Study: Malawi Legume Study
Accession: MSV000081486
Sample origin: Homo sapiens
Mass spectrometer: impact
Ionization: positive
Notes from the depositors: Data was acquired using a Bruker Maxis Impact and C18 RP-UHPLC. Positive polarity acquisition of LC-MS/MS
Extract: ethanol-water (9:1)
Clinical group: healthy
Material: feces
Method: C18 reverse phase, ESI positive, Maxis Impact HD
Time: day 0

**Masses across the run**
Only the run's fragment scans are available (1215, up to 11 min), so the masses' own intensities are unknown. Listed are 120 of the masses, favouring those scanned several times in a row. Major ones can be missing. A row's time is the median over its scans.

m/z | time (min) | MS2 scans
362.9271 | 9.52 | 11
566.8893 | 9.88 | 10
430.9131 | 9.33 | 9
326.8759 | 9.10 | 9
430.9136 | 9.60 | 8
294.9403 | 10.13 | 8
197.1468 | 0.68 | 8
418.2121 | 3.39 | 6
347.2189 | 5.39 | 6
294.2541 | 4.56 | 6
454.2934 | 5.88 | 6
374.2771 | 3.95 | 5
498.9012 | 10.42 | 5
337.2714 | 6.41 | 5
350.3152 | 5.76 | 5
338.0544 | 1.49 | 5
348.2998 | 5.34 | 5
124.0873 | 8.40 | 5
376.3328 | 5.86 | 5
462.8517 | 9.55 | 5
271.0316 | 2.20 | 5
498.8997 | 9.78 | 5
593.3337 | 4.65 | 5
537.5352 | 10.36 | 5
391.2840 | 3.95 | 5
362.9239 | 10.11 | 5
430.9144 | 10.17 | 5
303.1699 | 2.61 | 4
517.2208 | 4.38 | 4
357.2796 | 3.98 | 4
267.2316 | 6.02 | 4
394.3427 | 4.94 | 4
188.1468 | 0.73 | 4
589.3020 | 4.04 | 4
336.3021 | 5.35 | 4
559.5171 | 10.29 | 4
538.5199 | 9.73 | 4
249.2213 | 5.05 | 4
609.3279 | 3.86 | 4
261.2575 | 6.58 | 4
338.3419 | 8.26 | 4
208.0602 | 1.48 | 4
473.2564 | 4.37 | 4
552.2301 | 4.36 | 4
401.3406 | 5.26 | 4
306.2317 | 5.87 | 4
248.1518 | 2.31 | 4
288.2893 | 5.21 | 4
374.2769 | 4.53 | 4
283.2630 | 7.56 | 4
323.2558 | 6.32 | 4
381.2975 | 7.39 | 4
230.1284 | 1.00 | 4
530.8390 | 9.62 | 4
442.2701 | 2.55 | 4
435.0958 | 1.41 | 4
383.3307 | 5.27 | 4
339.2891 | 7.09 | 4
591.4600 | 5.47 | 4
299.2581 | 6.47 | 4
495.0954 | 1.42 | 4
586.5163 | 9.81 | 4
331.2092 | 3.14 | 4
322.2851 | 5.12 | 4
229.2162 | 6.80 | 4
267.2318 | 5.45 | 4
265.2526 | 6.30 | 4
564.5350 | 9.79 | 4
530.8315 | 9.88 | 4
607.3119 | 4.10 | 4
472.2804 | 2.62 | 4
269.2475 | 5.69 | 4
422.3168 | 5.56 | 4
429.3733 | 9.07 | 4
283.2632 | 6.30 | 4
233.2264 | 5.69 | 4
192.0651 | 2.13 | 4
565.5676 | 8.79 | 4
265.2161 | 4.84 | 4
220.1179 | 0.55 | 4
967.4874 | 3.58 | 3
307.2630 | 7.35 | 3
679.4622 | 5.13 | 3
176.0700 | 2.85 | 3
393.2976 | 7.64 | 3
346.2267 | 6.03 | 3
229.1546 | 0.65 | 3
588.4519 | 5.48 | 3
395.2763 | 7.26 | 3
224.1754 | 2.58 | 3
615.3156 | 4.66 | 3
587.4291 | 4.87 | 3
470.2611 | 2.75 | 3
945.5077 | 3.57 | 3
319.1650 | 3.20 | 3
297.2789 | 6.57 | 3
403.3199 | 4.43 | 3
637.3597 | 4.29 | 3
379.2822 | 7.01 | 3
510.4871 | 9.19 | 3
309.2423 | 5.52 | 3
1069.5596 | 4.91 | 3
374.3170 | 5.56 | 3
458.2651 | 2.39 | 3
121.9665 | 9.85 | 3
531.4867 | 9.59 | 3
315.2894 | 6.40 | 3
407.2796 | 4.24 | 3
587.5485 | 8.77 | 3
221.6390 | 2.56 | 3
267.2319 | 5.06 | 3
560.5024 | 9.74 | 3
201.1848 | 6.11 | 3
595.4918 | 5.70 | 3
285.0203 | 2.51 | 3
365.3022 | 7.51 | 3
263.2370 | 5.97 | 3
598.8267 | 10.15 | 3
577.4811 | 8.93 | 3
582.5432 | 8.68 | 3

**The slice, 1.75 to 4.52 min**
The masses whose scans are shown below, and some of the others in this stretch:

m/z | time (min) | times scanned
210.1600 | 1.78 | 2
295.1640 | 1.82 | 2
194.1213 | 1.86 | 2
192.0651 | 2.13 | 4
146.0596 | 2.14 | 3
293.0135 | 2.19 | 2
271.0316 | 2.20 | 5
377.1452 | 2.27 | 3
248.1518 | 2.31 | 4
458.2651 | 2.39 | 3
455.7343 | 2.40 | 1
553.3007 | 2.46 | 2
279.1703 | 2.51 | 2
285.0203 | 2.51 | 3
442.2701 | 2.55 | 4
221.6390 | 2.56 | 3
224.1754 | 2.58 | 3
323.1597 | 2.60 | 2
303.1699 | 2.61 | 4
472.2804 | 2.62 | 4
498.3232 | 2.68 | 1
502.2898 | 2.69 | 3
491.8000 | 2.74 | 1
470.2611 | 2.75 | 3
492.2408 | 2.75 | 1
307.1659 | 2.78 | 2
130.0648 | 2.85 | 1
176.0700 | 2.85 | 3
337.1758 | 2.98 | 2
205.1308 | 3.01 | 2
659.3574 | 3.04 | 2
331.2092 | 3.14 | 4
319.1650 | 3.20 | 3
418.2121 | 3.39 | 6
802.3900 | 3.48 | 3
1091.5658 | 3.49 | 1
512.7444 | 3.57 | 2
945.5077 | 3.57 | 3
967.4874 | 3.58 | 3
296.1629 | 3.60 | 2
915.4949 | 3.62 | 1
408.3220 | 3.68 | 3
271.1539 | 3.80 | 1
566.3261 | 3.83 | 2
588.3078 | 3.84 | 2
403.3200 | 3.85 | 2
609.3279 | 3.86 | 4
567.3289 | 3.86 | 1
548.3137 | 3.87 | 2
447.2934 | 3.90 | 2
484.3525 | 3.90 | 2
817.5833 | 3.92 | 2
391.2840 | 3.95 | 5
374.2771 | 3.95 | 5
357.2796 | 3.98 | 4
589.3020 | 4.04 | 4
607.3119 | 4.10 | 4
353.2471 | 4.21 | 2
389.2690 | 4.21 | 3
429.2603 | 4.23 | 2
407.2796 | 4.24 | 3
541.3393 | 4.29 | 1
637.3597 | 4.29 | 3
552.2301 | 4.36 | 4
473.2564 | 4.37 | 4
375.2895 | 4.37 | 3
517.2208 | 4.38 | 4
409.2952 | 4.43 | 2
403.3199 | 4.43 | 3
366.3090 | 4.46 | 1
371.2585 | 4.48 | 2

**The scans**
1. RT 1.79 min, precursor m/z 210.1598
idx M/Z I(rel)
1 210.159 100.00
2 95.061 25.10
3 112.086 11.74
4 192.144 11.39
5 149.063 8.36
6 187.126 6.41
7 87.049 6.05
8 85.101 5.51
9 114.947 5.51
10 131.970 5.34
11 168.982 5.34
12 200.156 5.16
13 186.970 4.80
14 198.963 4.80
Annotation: Likely formula C11H19N3O ([M+H]+, ion C11H20N3O+).

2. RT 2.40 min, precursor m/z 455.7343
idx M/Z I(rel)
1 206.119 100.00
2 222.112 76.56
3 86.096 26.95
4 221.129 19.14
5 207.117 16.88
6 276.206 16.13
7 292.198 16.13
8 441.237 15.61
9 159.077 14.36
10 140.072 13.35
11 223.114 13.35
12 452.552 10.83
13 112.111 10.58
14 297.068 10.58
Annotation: Low-mass fragments fit 86.096 C5H12N+. Possible markers: 86.096 (leucine or isoleucine immonium). Formula: undetermined. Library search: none.

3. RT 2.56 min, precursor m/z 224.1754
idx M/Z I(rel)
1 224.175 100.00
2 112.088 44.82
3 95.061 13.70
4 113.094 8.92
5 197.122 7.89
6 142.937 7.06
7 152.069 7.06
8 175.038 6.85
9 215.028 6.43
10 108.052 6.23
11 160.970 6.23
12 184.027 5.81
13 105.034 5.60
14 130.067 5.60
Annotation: Best ion formula, uncertain: C12H22N3O+.

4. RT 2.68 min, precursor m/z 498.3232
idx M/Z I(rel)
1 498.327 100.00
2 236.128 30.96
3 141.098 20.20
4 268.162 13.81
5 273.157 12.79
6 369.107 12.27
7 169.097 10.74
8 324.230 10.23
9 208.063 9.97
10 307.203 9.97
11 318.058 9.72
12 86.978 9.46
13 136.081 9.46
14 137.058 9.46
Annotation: Low-mass fragments fit 169.097 C8H13N2O2+. Formula: undetermined. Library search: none.

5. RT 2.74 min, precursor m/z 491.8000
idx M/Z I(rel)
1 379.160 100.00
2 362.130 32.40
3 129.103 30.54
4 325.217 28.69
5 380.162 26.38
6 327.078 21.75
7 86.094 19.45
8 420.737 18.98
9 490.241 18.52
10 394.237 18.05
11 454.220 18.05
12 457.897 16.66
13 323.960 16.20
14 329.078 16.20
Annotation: Low-mass fragments fit 129.103 C6H13N2O+. Formula: undetermined. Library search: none.

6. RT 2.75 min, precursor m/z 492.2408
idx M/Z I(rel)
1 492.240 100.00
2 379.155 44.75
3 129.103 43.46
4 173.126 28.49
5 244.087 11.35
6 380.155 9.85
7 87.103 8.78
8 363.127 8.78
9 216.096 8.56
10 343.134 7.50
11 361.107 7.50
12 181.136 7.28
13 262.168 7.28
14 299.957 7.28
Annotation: Best ion formula, uncertain: C21H35N5NaO7+. This ion alone may not settle the call.

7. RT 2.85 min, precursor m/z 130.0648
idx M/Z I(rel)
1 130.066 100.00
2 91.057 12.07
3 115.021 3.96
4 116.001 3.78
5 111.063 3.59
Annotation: The ion is C9H8N+. May be an in-source fragment.

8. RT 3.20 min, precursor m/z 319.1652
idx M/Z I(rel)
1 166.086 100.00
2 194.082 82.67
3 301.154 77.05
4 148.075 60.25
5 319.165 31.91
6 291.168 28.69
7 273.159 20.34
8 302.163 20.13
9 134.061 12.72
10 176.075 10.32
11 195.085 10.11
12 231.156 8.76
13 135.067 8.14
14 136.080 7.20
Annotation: Likely formula C17H22N2O4 ([M+H]+, ion C17H23N2O4+).
Peaks:
134.061 C8H8NO+
148.075 C9H10NO+
166.086 C9H12NO2+
273.159 C16H21N2O2+ loss of CH2O2
301.154 C17H21N2O3+ loss of H2O
302.163 C17H22N2O3+•
319.165 precursor

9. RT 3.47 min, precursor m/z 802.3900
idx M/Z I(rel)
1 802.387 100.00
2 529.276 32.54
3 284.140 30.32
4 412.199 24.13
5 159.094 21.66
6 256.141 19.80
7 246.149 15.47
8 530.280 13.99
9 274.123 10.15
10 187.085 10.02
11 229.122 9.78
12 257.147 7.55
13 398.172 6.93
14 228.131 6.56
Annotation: Likely formula C40H51N9O9 ([M+H]+, ion C40H52N9O9+).
Peaks:
229.122 C15H17O2+
246.149 C15H20NO2+
256.141 C10H18N5O3+
274.123 C19H16NO+
284.140 C18H20O3+•
802.387 precursor

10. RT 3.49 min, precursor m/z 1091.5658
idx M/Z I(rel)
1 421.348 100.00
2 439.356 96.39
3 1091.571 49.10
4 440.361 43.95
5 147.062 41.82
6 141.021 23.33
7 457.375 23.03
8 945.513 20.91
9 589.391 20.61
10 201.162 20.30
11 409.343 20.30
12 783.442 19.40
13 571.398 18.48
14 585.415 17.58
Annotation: Likely formula C53H86O23 ([M+H]+, ion C53H87O23+).

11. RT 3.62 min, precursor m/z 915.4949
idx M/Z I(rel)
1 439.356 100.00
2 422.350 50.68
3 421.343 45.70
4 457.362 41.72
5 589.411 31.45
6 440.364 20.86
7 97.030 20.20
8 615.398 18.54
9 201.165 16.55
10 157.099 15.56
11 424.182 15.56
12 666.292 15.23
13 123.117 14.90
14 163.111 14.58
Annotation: Low-mass fragments fit 123.117 C9H15+. Formula: undetermined. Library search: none.

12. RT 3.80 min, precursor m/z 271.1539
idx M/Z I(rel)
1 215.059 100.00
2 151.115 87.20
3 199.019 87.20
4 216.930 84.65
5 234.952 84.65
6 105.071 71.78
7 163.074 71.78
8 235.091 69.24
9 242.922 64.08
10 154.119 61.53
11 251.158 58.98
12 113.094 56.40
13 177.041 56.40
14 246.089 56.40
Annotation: Best ion formula, uncertain: C14H23O5+. This ion alone may not settle the call.

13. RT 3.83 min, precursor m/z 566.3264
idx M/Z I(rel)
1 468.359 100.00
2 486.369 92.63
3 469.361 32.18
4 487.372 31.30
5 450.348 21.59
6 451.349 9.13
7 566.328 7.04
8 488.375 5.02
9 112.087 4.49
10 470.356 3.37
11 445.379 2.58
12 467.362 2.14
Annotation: Likely formula C29H47N3O6S ([M+H]+, ion C29H48N3O6S+). Likely class: Steroids and steroid derivatives.
Peaks:
112.087 C5H10N3+
468.359 C29H46N3O2+ loss of H2O4S
486.369 C29H48N3O3+ loss of SO3
566.328 precursor
Possible structures for C29H47N3O6S [M+H]+ (probability):
CC(CCC(=O)NCCc1cnc[nH]1)C1CCC2C3C(O)CC4CC(OS(=O)(=O)O)CCC4(C)C3CCC12C (in silico): 0.07
CC(CCC(=O)NCCc1cnc[nH]1)C1CCC2C3CCC4CC(OS(=O)(=O)O)CCC4(C)C3CC(O)C12C (in silico): 0.06
CC(CCC(=O)NCCc1cnc[nH]1)C1CCC2C3C(OS(=O)(=O)O)CC4CC(O)CCC4(C)C3CCC12C (in silico): 0.04
not listed: 0.83

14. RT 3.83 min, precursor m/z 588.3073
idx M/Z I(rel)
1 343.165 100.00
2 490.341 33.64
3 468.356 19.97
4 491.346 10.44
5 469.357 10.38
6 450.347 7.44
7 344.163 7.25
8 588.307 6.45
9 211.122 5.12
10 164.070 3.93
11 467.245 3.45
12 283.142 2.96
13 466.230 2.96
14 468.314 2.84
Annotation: Appears at about the same time as scan 13, and the two masses fit one molecule, C29H47N3O6S, as [M+H]+ there and [M+Na]+ here. That would make the ion C29H47N3NaO6S+.
Peaks:
211.122 C14H15N2+
468.356 C27H47N3NaO2+
490.341 C29H45N3NaO2+ loss of H2O4S
588.307 precursor

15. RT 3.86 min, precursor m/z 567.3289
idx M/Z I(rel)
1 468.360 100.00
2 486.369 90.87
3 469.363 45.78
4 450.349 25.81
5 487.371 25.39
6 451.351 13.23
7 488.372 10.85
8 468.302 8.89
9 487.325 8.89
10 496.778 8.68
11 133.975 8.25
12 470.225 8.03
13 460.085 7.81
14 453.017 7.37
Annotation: Best ion formula, uncertain: C29H48N3O6S+. The selected precursor is its M+1 isotope peak.

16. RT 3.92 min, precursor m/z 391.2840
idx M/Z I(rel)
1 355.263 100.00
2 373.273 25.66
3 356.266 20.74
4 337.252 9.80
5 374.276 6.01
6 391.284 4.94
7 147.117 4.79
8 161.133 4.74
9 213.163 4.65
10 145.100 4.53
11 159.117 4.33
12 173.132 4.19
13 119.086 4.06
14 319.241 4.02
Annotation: The ion is C24H39O4+.
Peaks:
119.086 C9H11+
145.100 C11H13+
147.117 C11H15+
159.117 C12H15+
161.133 C12H17+
173.132 C13H17+
213.163 C16H21+
319.241 C24H31+
337.252 C24H33O+ loss of 3 H2O
355.263 C24H35O2+ loss of 2 H2O
373.273 C24H37O3+ loss of H2O
391.284 precursor

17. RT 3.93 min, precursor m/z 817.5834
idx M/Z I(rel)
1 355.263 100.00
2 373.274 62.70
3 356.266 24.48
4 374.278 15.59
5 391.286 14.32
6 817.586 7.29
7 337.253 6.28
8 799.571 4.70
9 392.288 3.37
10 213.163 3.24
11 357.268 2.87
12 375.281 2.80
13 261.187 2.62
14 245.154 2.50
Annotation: The ion is C48H81O10+.
Peaks:
337.253 C24H33O+
355.263 C24H35O2+
373.274 C24H37O3+
799.571 C48H79O9+ loss of H2O
817.586 precursor

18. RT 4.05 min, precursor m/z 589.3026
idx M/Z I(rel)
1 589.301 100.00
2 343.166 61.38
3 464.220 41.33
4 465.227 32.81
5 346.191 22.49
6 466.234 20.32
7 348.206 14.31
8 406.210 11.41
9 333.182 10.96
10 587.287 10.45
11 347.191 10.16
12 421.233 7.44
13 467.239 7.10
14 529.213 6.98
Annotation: Likely formula C33H40N4O6 ([M+H]+, ion C33H41N4O6+).
Peaks:
333.182 C21H23N3O+•
343.166 C19H23N2O4+
346.191 C22H24N3O+
347.191 C14H27N4O6+
348.206 C22H26N3O+
406.210 C21H30N2O6+•
421.233 C22H33N2O6+
464.220 C31H30NO3+
465.227 C28H33O6+
466.234 C26H32N3O5+
589.301 precursor
Possible structures for C33H40N4O6 [M+H]+ (probability):
CC=C1C(=Cc2[nH]c(C=C3N=C(CC4NC(=O)C(CC)=C4C)C(C)=C3CCC(=O)O)c(CCC(=O)O)c2C)NC(=O)C1C (in silico): 0.12
not listed: 0.88

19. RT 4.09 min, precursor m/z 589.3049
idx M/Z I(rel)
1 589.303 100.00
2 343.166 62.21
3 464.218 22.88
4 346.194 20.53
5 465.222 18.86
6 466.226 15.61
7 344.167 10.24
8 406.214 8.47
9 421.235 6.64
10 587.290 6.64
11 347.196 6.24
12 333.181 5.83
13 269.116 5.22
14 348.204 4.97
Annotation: Likely formula C33H40N4O6 ([M+H]+, ion C33H41N4O6+).
Peaks:
269.116 C17H17O3+
333.181 C18H25N2O4+
343.166 C19H23N2O4+
346.194 C24H26O2+•
421.235 C25H31N3O3+•
464.218 C26H30N3O5+
466.226 C30H30N2O3+•
589.303 precursor
Possible structures for C33H40N4O6 [M+H]+ (probability):
CC=C1C(=Cc2[nH]c(C=C3N=C(CC4NC(=O)C(CC)=C4C)C(C)=C3CCC(=O)O)c(CCC(=O)O)c2C)NC(=O)C1C (in silico): 0.12
not listed: 0.88

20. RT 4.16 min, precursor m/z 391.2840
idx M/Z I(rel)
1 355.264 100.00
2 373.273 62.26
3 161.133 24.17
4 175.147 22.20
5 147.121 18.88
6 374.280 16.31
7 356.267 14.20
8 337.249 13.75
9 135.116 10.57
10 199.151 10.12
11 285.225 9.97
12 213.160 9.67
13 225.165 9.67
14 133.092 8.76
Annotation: The ion is C24H39O4+. Likely class: Steroids and steroid derivatives.
Peaks:
135.116 C10H15+
355.264 C24H35O2+ loss of 2 H2O
373.273 C24H37O3+ loss of H2O
374.280 C24H38O3+•
Possible structures for C24H38O4 [M+H]+ (probability):
3a,7k-chenodeoxy-cholic-acid, CC(CCC(=O)O)C1CCC2C3C(=O)CC4CC(O)CCC4(C)C3CCC12C: 0.07
3beta-Hydroxy-11-oxo-5beta-cholan-24-oic Acid, CC(CCC(=O)O)C1CCC2C3CCC4CC(O)CCC4(C)C3C(=O)CC12C: 0.05
12alpha-hydroxy-3-oxo-5beta-cholan-24-oate, CC(CCC(=O)O)C1CCC2C3CCC4CC(=O)CCC4(C)C3CC(O)C12C: 0.03
7alpha-hydroxy-3-oxo-5beta-cholan-24-oate, CC(CCC(=O)O)C1CCC2C3C(O)CC4CC(=O)CCC4(C)C3CCC12C: 0.03
CC(CCC(=O)O)C1CCC2C3CC(=O)C4CC(O)CCC4(C)C3CCC12C: 0.03
not listed: 0.79

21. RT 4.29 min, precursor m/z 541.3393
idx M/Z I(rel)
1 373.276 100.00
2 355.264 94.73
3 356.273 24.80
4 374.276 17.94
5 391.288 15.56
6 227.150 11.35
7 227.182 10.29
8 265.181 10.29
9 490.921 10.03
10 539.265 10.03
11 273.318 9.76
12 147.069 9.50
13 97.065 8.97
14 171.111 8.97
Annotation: Best ion formula, uncertain: C29H49O9+. This scan alone may not settle the call. Some main peaks are unassigned, so the spectrum may be mixed.

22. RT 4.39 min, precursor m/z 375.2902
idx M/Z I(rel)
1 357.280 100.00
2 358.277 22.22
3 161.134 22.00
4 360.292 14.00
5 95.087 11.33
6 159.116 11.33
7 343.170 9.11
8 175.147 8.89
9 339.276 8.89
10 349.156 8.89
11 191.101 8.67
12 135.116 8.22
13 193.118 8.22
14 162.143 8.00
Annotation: Best ion formula, uncertain: C24H39O3+.

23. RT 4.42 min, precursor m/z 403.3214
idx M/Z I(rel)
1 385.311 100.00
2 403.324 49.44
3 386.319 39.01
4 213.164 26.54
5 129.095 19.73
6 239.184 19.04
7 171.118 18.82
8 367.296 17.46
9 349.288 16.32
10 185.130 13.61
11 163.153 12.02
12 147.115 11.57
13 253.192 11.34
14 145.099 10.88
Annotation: The ion is C26H43O3+.
Peaks:
213.164 C16H21+
349.288 C26H37+ loss of 3 H2O
385.311 C26H41O2+ loss of H2O
386.319 C26H42O2+•
403.324 precursor

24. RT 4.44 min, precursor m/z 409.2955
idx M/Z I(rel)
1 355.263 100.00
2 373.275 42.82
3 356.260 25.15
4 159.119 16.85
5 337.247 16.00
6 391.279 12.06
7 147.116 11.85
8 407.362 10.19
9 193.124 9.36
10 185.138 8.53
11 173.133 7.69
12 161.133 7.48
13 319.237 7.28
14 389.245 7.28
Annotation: The ion is C24H41O5+.

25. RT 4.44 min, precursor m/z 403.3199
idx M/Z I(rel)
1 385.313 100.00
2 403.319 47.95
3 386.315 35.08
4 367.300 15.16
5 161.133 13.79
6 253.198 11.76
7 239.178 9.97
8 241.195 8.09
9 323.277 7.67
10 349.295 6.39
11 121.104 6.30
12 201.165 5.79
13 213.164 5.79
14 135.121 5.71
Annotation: The ion is C26H43O3+. This scan alone may not settle the call.

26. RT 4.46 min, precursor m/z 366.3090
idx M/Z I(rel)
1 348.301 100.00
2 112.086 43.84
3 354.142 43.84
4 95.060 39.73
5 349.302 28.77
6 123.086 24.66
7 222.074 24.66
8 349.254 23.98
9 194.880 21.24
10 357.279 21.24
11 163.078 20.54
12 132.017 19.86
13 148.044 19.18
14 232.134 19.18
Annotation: Low-mass fragments fit 112.086 C5H10N3+, 95.060 C5H7N2+. Formula: undetermined. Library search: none.

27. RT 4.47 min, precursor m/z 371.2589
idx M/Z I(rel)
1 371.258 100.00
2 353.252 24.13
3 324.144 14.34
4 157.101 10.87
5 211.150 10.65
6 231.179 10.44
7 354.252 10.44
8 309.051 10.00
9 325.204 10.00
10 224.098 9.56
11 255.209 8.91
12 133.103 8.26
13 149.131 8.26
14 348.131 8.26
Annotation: The ion is C24H35O3+. This scan alone may not settle the call.

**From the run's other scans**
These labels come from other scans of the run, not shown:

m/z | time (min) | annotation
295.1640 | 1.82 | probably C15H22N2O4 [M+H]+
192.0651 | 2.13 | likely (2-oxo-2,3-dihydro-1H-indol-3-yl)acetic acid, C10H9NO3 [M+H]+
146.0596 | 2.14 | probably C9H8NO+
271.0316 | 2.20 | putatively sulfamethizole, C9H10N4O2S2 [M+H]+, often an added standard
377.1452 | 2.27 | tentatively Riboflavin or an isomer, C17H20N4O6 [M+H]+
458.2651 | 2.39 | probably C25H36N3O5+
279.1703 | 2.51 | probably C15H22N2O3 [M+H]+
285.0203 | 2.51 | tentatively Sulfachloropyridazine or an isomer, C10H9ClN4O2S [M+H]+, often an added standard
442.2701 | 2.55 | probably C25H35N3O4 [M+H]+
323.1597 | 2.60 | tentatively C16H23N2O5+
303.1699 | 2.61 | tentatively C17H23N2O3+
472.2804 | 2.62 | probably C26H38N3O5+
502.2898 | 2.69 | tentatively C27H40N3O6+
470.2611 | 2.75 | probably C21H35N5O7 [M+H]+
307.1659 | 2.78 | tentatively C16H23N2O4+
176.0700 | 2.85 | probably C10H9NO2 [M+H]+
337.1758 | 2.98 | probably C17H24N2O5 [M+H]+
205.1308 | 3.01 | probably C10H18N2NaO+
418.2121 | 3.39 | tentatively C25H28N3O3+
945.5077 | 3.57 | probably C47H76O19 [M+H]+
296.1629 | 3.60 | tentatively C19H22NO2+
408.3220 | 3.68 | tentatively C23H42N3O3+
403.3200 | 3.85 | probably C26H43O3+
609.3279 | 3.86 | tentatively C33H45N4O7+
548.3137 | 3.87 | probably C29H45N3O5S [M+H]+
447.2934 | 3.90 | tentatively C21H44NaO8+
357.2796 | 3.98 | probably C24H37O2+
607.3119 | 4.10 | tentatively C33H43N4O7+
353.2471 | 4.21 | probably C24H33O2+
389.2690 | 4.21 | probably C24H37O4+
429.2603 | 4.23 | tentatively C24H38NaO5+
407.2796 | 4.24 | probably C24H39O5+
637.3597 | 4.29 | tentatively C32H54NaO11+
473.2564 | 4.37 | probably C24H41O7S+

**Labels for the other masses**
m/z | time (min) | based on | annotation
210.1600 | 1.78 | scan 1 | probably C11H19N3O [M+H]+
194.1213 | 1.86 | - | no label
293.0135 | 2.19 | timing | probably [M+Na]+ of the molecule that gives 271.0316 (putatively sulfamethizole), often an added standard
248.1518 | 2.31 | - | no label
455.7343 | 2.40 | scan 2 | no label
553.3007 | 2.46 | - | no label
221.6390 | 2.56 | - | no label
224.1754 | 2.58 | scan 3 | tentatively C12H22N3O+
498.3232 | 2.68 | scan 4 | no label
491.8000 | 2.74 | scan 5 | no label
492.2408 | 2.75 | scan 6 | tentatively C21H35N5NaO7+
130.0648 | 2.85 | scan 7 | probably C9H8N+
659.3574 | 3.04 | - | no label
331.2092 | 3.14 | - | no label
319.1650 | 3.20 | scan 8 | probably C17H22N2O4 [M+H]+
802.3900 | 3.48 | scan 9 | probably C40H51N9O9 [M+H]+
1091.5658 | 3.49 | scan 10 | probably C53H86O23 [M+H]+
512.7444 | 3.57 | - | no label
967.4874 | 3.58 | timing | probably [M+Na]+ of the molecule that gives 945.5077 (C47H76O19)
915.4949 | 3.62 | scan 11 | no label
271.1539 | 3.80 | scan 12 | tentatively C14H23O5+
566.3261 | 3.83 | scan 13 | probably C29H47N3O6S [M+H]+
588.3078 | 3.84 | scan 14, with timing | probably [M+Na]+ of the molecule that gives 566.3261 (C29H47N3O6S)
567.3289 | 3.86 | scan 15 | perhaps an isotope peak of C29H48N3O6S+
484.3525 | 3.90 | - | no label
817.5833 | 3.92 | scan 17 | C48H81O10+
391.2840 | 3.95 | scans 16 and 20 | C24H39O4+
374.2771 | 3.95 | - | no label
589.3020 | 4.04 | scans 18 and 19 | probably C33H40N4O6 [M+H]+
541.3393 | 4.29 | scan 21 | tentatively C29H49O9+ (the spectrum may be mixed)
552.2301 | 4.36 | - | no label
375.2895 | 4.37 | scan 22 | tentatively C24H39O3+
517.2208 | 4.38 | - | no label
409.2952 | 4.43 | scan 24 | probably C24H41O5+
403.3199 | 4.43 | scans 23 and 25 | C26H43O3+
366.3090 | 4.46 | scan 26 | no label
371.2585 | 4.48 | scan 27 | probably C24H35O3+

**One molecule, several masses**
- At 2.20 min, 2 masses probably come from one molecule, putatively sulfamethizole (C9H10N4O2S2), often an added standard: 271.0316 [M+H]+ and 293.0135 [M+Na]+.
- At 3.57 min, 2 masses probably come from one molecule, C47H76O19: 945.5077 [M+H]+ and 967.4874 [M+Na]+.
- At 3.83 min, 2 masses probably come from one molecule, C29H47N3O6S: 566.3261 [M+H]+ and 588.3078 [M+Na]+.